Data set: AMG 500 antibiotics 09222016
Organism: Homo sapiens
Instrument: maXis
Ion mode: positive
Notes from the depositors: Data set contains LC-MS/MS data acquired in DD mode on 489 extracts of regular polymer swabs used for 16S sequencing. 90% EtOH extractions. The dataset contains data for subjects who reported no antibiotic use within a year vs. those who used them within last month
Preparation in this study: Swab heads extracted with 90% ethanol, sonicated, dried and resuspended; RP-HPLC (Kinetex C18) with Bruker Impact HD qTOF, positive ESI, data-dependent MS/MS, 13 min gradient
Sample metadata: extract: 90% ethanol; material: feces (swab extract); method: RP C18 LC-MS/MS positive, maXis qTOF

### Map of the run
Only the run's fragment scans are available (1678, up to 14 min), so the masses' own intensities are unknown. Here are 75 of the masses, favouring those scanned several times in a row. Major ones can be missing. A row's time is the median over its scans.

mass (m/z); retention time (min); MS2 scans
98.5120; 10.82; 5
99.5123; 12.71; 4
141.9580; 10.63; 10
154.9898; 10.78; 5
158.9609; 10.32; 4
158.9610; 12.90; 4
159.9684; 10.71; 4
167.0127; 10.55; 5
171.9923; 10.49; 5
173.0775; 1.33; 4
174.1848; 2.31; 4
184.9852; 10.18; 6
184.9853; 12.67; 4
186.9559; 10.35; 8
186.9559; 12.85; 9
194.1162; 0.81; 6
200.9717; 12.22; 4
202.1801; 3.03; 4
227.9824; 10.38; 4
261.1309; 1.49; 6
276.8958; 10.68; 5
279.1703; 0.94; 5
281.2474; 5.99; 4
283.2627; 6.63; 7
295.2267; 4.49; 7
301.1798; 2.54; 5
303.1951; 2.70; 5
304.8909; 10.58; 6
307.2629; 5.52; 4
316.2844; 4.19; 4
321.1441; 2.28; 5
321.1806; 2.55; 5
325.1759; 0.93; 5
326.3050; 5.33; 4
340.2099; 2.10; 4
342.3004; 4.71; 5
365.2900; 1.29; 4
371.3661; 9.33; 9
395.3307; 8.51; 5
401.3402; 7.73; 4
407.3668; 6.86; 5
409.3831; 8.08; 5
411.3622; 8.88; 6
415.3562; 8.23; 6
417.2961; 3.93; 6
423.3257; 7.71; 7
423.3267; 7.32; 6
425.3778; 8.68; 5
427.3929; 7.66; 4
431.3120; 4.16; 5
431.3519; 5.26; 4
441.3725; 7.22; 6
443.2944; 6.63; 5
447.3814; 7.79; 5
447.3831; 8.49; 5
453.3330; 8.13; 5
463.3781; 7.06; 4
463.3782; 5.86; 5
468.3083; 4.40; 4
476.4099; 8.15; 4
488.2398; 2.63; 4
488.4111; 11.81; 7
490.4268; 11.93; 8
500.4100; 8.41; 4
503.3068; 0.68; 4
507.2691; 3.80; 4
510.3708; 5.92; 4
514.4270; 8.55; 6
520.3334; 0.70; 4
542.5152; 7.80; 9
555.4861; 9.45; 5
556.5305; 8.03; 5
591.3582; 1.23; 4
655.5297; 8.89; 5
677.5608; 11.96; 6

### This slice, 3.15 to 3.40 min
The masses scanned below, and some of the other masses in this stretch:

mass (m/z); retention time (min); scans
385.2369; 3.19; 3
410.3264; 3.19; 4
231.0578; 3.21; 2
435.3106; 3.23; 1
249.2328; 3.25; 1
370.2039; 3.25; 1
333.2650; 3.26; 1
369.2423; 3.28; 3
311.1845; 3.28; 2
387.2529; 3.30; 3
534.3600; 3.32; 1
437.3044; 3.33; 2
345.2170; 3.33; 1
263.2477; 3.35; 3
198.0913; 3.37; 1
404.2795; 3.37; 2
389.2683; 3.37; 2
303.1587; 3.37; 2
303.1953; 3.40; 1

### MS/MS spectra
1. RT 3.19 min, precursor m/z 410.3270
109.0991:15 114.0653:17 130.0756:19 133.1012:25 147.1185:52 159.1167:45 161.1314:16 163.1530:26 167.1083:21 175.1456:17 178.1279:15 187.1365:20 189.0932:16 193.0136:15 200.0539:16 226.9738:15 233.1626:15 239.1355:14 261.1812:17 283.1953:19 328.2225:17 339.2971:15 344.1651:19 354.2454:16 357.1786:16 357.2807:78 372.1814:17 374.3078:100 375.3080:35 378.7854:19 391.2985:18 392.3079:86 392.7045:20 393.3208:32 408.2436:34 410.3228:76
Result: Best ion formula, uncertain: C24H44NO4+. Much of the strong signal is not assigned to this ion.

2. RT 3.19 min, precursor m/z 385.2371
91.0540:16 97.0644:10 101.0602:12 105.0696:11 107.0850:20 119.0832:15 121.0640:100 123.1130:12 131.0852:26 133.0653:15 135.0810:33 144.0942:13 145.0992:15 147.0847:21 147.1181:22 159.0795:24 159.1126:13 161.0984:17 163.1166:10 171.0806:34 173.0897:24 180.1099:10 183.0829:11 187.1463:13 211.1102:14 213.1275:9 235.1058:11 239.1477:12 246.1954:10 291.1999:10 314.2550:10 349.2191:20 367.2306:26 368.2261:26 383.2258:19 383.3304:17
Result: Ion C24H33O4+, likely [M+H]+ of C24H32O4; structure open.

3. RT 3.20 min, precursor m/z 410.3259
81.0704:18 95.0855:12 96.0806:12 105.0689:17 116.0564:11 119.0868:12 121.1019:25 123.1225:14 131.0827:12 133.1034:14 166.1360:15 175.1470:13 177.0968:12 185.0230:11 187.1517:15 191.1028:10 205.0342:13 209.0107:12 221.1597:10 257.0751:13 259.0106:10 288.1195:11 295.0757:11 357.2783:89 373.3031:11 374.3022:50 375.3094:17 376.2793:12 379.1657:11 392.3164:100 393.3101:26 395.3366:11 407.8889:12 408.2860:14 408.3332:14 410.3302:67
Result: By mass alone: 105.0689 C8H9+, 96.0806 C6H10N+, 95.0855 C7H11+. No confident formula. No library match.

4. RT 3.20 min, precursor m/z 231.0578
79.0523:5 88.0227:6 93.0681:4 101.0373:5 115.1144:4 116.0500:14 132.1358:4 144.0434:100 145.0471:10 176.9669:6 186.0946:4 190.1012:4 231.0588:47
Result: Best ion formula, uncertain: C12H11N2OS+. The call may need more than this one scan. Estimated probability 0.84.
Ranked candidates for C12H10N2OS [M+H]+:
  3-(4,5-dihydro-1,3-thiazole-2-carbonyl)-1H-indole, O=C(C1=NCCS1)c1c[nH]c2ccccc12 (40%)
  other (60%)

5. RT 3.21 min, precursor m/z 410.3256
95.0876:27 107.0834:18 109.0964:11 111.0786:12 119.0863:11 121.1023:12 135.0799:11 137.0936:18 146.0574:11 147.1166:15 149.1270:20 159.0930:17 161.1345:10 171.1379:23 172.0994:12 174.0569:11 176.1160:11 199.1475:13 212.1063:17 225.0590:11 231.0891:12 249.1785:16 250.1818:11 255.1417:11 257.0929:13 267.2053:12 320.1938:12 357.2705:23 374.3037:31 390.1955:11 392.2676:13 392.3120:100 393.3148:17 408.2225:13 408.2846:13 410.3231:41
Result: Losses from the precursor: 2 H2O to 374.3037. Best ion formula, uncertain: C24H44NO4+.

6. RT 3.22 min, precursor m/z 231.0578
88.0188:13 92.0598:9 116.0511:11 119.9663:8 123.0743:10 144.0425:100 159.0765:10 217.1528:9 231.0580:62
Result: Best ion formula, uncertain: C12H11N2OS+. The call may need more than this one scan. Much of the strong signal is not assigned to this ion.

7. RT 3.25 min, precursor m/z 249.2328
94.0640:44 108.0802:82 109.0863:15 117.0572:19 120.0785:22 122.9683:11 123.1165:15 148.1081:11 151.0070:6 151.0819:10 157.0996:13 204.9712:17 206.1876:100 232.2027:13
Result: By mass alone: 123.1165 C9H15+, 108.0802 C7H10N+. No confident formula. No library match.

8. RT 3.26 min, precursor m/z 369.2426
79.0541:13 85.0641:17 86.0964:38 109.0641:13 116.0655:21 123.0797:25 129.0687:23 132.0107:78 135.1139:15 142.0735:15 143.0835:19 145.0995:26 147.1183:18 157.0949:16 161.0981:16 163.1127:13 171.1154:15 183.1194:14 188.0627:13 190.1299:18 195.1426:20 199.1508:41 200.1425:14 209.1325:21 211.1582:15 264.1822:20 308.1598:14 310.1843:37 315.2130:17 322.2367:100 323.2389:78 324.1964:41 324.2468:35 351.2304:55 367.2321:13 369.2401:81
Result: Losses from the precursor: H2O to 351.2304. By mass alone: 129.0687 C10H9+, 86.0964 C5H12N+, 79.0541 C6H7+. Often a marker: 86.0964 (leucine or isoleucine immonium); isomers are possible. No confident formula. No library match.

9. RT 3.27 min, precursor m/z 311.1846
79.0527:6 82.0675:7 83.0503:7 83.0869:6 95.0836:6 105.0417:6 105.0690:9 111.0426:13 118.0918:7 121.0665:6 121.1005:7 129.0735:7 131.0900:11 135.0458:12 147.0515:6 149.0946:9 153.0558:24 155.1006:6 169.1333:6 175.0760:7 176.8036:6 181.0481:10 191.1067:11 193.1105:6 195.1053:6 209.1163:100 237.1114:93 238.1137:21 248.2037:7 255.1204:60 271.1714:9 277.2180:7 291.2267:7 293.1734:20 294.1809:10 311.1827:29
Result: Losses from the precursor: H2O to 293.1734, C4H8 to 255.1204. Best ion formula, uncertain: C17H27O5+. Estimated probability 0.82.

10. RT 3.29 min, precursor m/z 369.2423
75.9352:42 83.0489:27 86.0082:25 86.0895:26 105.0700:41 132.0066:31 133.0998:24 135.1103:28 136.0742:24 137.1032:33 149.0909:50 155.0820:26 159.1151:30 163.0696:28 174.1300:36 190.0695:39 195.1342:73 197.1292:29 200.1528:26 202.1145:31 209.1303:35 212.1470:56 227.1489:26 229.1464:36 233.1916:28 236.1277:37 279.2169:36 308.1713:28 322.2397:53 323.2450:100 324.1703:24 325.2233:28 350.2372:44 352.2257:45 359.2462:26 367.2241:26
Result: By mass alone: 149.0909 C5H13N2O3+, 105.0700 C8H9+, 83.0489 C5H7O+. No confident formula. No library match.

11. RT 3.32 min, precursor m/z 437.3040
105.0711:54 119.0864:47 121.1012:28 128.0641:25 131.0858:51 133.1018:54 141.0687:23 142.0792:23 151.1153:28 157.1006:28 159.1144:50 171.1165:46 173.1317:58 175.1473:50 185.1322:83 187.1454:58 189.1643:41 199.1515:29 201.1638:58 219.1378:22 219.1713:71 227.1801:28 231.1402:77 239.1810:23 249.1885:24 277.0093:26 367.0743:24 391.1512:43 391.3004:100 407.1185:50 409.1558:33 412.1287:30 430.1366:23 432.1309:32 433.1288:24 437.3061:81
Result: By mass alone: 173.1317 C13H17+, 171.1165 C13H15+, 157.1006 C12H13+, 141.0687 C11H9+, 121.1012 C9H13+. No confident formula. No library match.

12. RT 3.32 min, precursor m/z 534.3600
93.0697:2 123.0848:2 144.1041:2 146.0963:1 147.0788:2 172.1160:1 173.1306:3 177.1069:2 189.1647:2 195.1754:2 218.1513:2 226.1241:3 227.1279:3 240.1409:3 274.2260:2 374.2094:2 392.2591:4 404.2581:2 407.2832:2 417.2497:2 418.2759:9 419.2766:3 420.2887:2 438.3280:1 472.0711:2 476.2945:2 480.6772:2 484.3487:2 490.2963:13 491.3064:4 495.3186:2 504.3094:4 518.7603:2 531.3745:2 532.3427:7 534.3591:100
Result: By mass alone: 146.0963 C10H12N+, 93.0697 C7H9+. No confident formula. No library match.

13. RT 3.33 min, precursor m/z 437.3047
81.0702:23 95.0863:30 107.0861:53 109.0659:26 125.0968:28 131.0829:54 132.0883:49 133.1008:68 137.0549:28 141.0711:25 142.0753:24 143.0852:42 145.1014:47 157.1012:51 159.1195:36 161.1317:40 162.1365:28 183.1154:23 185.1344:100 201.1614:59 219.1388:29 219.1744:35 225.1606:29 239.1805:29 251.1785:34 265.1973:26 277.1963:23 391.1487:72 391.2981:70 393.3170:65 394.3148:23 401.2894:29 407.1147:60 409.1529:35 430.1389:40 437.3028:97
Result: Losses from the precursor: CH2O2 to 391.2981. Ion formula C29H41O3+; adduct and structure open.

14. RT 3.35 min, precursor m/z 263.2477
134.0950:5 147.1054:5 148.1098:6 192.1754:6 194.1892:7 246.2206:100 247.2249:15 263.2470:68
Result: Ion formula C17H31N2+; adduct and structure open. Estimated probability 0.99.
Ranked candidates for C17H30N2 [M+H]+:
  2-methyl-1-octyl-4,5,6,7-tetrahydroindol-4-amine, CCCCCCCCn1c(C)cc2c1CCCC2N (10%)
  2-octyl-5,6,7,8-tetrahydro-4H-cyclohepta[c]pyrrol-4-amine, CCCCCCCCn1cc2c(c1)C(N)CCCC2 (4%)
  other (86%)

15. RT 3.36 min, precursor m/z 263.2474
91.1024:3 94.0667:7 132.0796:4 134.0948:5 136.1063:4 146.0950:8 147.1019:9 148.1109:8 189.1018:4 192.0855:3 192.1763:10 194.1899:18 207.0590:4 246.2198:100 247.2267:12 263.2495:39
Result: Losses from the precursor: NH3 to 246.2198. By mass alone: 148.1109 C10H14N+. Tentative formulas, best first: C17H31N2+, score 0.83. If right, neutral C17H30N2, [M+H]+. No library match.

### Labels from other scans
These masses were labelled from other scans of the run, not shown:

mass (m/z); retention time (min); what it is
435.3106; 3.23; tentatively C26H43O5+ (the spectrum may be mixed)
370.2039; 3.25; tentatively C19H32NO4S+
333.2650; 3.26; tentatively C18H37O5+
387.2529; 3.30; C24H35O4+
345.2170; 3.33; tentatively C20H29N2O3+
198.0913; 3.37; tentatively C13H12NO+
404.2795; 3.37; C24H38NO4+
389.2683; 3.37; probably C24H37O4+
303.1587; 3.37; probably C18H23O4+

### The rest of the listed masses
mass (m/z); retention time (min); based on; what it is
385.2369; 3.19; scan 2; probably C24H32O4 [M+H]+
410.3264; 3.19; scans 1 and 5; tentatively C24H44NO4+ (the spectrum may be mixed)
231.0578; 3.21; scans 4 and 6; tentatively C12H11N2OS+
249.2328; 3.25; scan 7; unassigned
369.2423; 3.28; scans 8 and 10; unassigned
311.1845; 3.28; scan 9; tentatively C17H27O5+
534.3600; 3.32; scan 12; unassigned
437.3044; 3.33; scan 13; probably C29H41O3+
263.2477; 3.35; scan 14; C17H31N2+
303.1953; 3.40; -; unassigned